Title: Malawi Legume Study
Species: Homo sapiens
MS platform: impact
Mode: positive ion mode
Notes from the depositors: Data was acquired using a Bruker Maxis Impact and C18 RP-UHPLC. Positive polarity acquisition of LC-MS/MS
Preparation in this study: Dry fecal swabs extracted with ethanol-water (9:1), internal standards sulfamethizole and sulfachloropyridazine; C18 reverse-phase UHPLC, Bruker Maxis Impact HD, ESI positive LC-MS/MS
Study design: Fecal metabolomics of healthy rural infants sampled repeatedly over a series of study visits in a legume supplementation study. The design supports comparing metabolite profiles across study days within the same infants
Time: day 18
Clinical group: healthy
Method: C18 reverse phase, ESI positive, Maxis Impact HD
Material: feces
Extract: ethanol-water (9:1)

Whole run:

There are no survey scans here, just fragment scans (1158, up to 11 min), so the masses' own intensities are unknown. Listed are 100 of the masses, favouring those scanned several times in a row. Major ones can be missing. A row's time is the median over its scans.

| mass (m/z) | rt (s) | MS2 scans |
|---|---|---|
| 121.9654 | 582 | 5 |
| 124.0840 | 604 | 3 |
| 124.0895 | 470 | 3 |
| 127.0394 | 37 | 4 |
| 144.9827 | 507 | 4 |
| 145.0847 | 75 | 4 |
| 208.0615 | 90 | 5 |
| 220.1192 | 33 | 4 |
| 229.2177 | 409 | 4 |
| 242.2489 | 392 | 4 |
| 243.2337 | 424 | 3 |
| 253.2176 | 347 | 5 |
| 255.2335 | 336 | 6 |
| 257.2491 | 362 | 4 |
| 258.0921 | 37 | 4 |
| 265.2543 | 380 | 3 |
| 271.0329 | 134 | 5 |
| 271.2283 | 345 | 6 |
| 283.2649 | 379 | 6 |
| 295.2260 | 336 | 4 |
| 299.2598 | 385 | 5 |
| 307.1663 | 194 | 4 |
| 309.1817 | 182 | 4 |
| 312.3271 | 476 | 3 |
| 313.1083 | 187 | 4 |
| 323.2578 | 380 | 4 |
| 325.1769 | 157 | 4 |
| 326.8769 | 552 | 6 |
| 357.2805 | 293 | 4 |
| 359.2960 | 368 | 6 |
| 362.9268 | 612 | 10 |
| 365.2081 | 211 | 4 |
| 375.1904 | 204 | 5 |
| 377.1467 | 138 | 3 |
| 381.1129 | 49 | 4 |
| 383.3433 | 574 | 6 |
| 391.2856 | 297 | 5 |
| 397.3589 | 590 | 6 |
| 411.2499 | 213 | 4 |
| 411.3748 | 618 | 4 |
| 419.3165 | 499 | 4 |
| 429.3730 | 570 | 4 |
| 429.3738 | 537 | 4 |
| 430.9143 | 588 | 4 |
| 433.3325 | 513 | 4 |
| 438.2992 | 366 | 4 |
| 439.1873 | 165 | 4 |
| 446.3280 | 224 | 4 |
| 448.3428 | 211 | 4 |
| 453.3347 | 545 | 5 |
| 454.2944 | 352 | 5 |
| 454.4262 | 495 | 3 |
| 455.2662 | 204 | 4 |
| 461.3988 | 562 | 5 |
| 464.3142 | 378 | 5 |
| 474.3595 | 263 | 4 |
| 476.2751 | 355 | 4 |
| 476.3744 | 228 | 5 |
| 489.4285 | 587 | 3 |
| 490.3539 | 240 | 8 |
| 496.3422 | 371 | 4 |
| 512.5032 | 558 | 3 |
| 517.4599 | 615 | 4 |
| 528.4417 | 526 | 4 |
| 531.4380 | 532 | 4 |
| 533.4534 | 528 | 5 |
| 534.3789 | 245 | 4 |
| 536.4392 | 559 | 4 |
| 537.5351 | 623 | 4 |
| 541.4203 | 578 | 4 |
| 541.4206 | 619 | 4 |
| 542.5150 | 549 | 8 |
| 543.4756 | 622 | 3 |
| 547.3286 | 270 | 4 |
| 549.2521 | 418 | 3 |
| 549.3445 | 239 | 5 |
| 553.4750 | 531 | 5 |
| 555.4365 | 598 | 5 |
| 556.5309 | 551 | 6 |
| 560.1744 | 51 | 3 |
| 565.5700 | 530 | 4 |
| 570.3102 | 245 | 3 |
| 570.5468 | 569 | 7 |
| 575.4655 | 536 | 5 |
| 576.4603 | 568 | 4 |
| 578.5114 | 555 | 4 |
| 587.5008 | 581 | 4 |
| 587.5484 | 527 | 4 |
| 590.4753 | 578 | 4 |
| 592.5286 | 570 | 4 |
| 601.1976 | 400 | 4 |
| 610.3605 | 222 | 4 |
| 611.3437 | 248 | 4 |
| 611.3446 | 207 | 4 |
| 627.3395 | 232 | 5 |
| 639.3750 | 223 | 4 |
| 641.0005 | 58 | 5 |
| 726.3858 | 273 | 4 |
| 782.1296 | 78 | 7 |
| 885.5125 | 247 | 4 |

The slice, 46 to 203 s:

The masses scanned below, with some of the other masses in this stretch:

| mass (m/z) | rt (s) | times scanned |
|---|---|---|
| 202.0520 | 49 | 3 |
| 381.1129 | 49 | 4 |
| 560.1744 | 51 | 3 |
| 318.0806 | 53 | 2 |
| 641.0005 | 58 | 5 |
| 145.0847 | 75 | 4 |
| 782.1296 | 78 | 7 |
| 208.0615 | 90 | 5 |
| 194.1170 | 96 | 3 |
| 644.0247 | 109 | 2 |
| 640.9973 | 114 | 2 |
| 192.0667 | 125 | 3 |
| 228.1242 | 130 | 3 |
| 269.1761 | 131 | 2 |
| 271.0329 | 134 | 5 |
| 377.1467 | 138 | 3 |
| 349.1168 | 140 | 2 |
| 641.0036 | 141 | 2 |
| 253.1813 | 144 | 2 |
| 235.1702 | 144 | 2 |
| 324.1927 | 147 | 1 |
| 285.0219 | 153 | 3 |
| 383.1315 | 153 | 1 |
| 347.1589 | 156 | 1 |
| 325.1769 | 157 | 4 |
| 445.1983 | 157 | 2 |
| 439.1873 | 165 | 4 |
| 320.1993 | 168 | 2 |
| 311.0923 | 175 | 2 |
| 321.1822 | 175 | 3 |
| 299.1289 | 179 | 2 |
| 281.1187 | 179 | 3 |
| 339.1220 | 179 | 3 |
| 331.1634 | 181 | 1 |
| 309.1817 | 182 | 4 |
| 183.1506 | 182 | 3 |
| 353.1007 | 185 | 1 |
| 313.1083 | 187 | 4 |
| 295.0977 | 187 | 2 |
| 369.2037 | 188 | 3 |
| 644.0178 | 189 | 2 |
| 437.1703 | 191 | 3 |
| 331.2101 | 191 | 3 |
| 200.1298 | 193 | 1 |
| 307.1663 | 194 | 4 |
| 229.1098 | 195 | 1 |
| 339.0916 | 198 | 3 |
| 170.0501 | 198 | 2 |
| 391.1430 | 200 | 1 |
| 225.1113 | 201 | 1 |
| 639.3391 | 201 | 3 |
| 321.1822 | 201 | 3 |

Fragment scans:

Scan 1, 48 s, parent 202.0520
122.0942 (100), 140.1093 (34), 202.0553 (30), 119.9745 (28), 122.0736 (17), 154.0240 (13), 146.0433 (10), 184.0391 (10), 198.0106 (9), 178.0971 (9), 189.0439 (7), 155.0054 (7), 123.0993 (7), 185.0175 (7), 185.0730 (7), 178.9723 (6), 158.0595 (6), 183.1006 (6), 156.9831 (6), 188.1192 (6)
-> [M+Na]+ of C6H13NO3S, probably Cyclamate, O=S(=O)(O)NC1CCCCC1. (p = 0.73). Class: Organic sulfuric acids and derivatives. A better scan would help confirm this.
Peak assignments: 122.0942 = C6H13NNa+ loss of SO3; 184.0391 = C6H11NNaO2S+ loss of H2O
Ranked candidates for C6H13NO3S [M+Na]+: Cyclamate, O=S(=O)(O)NC1CCCCC1, p=0.73; other, p=0.27

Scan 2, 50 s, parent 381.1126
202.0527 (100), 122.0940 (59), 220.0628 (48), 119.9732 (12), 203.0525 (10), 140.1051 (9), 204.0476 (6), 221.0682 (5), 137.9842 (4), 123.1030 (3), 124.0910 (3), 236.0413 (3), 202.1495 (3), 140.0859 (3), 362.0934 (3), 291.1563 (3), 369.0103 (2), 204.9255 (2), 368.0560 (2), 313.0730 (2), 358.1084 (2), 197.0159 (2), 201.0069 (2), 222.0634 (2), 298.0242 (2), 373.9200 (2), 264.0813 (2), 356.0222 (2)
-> Comes out with scan 1, and together they fit one molecule, C6H13NO3S, as [M+Na]+ there and [2M+Na]+ here. So this ion is probably C12H26N2NaO6S2+.
Peak assignments: 122.0940 = C6H13NNa+; 140.1051 = C6H15NNaO+; 202.0527 = C8H12NO3S+

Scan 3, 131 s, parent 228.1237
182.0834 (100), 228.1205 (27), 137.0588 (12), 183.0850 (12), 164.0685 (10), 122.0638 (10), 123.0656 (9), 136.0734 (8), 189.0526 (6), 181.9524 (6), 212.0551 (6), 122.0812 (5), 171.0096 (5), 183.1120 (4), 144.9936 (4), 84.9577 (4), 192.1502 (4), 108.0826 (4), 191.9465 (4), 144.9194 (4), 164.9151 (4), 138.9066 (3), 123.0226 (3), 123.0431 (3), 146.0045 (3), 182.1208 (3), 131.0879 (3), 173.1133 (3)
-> Best ion formula, uncertain: C11H18NO4+. Much of the strong signal is not assigned to this ion.

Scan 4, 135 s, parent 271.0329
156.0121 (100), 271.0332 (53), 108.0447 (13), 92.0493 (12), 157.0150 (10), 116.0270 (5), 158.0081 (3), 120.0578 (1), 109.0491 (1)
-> C9H10N4O2S2, seen as [M+H]+. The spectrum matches sulfamethizole, Cc1nnc(NS(=O)(=O)c2ccc(N)cc2)s1 (MSI level 2). Belongs to Benzene and substituted derivatives.
Peak assignments: 92.0493 = C6H6N+ (*c1ccc(N)cc1); 108.0447 = C6H6NO+; 116.0270 = C3H6N3S+; 156.0121 = C6H6NO2S+ (*S(=O)(=O)c1ccc(N)cc1); 158.0081 = C6H8NS2+; 271.0332 = C9H11N4O2S2+ precursor

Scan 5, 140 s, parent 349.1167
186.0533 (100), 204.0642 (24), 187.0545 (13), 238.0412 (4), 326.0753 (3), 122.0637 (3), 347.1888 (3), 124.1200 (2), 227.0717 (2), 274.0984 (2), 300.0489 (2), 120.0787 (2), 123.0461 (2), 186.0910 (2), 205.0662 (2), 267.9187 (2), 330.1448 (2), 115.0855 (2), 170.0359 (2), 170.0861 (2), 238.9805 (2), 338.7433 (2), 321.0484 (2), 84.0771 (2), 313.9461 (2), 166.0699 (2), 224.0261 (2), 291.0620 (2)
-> Tentative formulas, best first: C13H22N2O7P+, score 0.17; C18H16F3N2O2+, score 0.13.

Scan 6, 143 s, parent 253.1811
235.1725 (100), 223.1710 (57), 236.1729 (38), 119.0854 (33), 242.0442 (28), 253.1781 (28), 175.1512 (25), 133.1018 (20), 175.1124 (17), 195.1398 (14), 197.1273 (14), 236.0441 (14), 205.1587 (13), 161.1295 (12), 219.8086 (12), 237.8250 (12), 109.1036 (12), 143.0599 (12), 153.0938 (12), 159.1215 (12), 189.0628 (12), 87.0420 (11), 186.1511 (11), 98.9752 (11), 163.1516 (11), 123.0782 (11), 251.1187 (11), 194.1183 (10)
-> Best ion formula, uncertain: C15H25O3+. Much of the strong signal is not assigned to this ion.

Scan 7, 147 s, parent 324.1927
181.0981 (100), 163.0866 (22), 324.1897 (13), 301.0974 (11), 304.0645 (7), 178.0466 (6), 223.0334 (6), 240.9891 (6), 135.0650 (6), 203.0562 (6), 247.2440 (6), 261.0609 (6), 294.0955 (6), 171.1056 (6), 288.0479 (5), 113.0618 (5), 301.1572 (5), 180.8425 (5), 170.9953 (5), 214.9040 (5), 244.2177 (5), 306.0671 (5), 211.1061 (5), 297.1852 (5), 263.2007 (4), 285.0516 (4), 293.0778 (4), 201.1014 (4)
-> Best ion formula, uncertain: C16H26N3O4+. (p = 0.61).
Peak assignments: 135.0650 = C5H11O4+; 163.0866 = C9H11N2O+; 181.0981 = C9H13N2O2+; 324.1897 = C16H26N3O4+ precursor

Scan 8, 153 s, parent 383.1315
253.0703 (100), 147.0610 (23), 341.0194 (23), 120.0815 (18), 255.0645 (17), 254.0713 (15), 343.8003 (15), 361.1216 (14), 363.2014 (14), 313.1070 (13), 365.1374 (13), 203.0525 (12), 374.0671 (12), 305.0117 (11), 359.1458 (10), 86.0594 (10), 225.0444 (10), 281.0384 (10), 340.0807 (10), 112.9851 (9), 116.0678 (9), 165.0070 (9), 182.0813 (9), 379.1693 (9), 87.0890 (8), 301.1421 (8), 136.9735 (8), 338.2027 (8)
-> By mass alone: 120.0815 C8H10N+, 86.0594 C4H8NO+.

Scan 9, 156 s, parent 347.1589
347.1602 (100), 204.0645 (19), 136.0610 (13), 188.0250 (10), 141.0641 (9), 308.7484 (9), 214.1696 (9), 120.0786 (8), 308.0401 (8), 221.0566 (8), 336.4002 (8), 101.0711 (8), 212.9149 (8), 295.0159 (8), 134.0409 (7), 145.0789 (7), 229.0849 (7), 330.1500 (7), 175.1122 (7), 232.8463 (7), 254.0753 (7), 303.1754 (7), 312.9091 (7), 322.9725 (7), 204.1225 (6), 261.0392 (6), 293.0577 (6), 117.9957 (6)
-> By mass alone: 101.0711 C4H9N2O+.

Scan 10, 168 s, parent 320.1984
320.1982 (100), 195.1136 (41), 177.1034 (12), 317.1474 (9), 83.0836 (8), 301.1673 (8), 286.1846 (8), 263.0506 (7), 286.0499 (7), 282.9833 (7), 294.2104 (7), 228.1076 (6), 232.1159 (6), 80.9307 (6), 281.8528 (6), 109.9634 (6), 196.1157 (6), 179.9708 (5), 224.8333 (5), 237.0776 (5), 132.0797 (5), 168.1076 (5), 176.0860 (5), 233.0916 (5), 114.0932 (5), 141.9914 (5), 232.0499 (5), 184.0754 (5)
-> Tentative formulas, best first: C17H26N3O3+, score 0.08.

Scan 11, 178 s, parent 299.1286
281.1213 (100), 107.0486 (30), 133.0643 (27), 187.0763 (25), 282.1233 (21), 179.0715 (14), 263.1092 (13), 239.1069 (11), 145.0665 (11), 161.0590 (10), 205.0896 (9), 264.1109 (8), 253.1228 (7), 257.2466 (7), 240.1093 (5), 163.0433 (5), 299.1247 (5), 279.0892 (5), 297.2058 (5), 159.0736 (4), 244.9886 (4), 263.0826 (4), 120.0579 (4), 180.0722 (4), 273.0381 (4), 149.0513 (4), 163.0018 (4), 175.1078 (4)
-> Ion formula C18H19O4+; adduct and structure open. A better scan would help confirm this.

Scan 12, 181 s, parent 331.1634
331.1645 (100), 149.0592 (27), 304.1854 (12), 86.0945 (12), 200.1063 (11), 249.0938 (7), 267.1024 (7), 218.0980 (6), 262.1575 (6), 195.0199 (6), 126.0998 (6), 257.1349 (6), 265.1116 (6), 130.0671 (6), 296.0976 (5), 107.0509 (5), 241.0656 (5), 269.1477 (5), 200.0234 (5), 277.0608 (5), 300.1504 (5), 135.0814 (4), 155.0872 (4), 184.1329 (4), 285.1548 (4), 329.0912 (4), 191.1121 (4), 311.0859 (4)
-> Best ion formula, uncertain: C16H24N2NaO4+. This ion alone may not settle the call.

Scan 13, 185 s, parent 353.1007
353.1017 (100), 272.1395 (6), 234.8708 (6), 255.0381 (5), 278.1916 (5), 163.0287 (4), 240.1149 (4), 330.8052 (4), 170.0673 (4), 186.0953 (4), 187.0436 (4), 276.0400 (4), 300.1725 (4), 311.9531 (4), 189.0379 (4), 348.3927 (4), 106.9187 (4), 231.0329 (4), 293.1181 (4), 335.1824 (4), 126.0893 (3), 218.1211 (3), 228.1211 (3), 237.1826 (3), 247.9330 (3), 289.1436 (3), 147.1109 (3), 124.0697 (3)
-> Best ion formula, uncertain: C18H18NaO6+. This ion alone may not settle the call.

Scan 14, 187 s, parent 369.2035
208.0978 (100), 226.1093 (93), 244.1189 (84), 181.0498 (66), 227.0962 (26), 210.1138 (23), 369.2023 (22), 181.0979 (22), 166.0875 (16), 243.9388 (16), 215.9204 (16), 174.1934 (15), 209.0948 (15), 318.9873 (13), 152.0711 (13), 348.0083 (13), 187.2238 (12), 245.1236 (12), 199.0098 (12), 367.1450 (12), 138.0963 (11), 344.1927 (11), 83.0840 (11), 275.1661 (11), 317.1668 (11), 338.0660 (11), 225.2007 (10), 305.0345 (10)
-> Tentative formulas, best first: C18H29N2O6+, score 0.09.

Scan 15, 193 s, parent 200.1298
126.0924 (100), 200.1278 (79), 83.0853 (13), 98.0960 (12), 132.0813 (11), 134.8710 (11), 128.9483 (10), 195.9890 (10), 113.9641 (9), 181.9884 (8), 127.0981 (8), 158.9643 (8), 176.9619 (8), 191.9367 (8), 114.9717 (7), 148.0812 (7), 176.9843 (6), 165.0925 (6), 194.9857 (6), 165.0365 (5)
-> Best ion formula, uncertain: C10H18NO3+. (p = 0.65).
Peak assignments: 83.0853 = C6H11+; 98.0960 = C6H12N+; 126.0924 = C7H12NO+ loss of C3H6O2; 132.0813 = C9H10N+; 200.1278 = C10H18NO3+ precursor
Ranked candidates for C10H17NO3 [M+H]+: ethyl 2-(2-oxopyrrolidin-1-yl)butanoate, CCOC(=O)C(CC)N1CCCC1=O, p=0.35; other, p=0.65

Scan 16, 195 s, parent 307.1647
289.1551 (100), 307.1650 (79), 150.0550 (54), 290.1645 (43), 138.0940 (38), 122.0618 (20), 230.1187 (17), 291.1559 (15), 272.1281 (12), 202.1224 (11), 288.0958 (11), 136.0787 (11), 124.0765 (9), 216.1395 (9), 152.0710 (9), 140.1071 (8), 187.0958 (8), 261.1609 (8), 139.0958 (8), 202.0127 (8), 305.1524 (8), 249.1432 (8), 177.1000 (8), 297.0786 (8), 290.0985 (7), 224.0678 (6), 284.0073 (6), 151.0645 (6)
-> Best ion formula, uncertain: C16H23N2O4+. (p = 0.66).
Peak assignments: 124.0765 = C7H10NO+; 140.1071 = C8H14NO+; 150.0550 = C8H8NO2+; 152.0710 = C8H10NO2+; 187.0958 = C9H15O4+; 202.1224 = C13H16NO+; 216.1395 = C14H18NO+ loss of C2H5NO3; 230.1187 = C14H16NO2+ loss of C2H7NO2; 261.1609 = C15H21N2O2+ loss of CH2O2; 272.1281 = C16H18NO3+ loss of H2O + NH3; 289.1551 = C16H21N2O3+ loss of H2O; 307.1650 = C16H23N2O4+ precursor

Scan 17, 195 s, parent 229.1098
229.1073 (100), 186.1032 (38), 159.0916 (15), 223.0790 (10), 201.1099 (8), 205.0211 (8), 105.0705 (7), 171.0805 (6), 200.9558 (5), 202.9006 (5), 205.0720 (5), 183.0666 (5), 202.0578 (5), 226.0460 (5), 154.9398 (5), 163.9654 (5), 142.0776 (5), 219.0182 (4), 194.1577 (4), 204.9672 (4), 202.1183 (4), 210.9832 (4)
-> Precursor loses HNCO to 186.1032, C2H6O to 183.0666. By mass alone: 159.0916 C10H11N2+, 105.0705 C8H9+.

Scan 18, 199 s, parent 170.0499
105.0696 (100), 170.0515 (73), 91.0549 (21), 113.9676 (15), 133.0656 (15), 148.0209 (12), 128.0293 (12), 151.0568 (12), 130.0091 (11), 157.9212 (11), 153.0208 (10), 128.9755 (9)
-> By mass alone: 105.0696 C8H9+, 91.0549 C7H7+.

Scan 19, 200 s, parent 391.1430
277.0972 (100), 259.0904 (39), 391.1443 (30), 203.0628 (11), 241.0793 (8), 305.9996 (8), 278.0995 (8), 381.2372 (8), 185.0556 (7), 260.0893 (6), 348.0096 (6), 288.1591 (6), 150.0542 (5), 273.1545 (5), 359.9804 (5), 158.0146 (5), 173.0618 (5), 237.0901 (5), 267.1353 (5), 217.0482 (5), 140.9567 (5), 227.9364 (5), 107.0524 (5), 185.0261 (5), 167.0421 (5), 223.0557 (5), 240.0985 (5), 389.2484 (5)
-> Tentative formulas, best first: C18H23N4O4S+, score 0.19.

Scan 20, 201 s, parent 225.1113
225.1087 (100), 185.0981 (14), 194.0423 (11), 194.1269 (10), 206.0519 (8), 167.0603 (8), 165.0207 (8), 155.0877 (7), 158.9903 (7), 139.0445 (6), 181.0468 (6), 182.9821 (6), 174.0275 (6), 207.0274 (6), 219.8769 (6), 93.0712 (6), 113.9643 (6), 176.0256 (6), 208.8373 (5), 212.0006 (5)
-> Best ion formula, uncertain: C10H18NaO4+. This ion alone may not settle the call.

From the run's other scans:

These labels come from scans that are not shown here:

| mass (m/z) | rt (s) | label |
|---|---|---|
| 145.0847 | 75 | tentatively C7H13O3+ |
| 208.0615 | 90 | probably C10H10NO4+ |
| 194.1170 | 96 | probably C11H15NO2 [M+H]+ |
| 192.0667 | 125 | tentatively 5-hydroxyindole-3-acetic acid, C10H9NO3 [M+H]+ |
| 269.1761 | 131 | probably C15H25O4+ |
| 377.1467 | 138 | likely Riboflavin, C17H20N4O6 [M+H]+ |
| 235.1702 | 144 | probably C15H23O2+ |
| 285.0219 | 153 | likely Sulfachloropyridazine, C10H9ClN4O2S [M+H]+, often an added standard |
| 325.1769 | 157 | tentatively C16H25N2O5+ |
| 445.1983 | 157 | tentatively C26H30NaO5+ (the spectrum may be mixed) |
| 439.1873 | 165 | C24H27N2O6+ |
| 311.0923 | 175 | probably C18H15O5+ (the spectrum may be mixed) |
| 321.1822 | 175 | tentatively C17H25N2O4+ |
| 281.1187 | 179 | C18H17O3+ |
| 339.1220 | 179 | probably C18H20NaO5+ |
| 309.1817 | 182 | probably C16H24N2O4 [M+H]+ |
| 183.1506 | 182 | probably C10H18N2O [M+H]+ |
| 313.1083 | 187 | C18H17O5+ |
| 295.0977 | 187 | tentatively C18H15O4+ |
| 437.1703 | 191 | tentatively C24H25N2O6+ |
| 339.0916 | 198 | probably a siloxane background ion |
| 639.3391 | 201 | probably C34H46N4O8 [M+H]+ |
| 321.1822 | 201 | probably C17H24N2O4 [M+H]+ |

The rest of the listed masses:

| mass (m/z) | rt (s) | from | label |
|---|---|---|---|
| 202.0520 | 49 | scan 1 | likely Cyclamate, C6H13NO3S [M+Na]+ |
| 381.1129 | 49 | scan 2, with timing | probably [2M+Na]+ of the molecule that gives 202.0520 (likely Cyclamate) |
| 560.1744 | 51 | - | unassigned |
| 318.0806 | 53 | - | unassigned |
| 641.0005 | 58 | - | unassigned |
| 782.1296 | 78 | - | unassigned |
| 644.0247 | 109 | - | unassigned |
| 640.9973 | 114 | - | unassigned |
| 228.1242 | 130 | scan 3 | tentatively C11H18NO4+ (the spectrum may be mixed) |
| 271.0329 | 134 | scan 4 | putatively sulfamethizole, C9H10N4O2S2 [M+H]+, often an added standard |
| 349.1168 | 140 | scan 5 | unassigned |
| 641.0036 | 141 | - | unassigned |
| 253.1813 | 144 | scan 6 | tentatively C15H25O3+ (the spectrum may be mixed) |
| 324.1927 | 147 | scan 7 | tentatively C16H26N3O4+ |
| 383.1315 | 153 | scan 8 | unassigned |
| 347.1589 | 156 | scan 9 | unassigned |
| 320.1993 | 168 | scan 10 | unassigned |
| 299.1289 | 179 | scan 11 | probably C18H19O4+ |
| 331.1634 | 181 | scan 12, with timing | probably [M+Na]+ of the molecule that gives 309.1817 (C16H24N2O4) |
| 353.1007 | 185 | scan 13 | tentatively C18H18NaO6+ |
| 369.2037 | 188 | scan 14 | unassigned |
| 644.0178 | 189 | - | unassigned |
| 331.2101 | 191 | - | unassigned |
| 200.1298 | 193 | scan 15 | tentatively C10H18NO3+ |
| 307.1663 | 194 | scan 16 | tentatively C16H23N2O4+ |
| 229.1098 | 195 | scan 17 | unassigned |
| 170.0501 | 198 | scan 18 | unassigned |
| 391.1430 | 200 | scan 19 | unassigned |
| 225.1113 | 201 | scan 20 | tentatively C10H18NaO4+ |

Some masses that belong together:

- At 49 s, 2 masses probably come from one molecule, likely Cyclamate (C6H13NO3S): 202.0520 [M+Na]+ and 381.1129 [2M+Na]+.
- At 182 s, 2 masses probably come from one molecule, C16H24N2O4: 309.1817 [M+H]+ and 331.1634 [M+Na]+.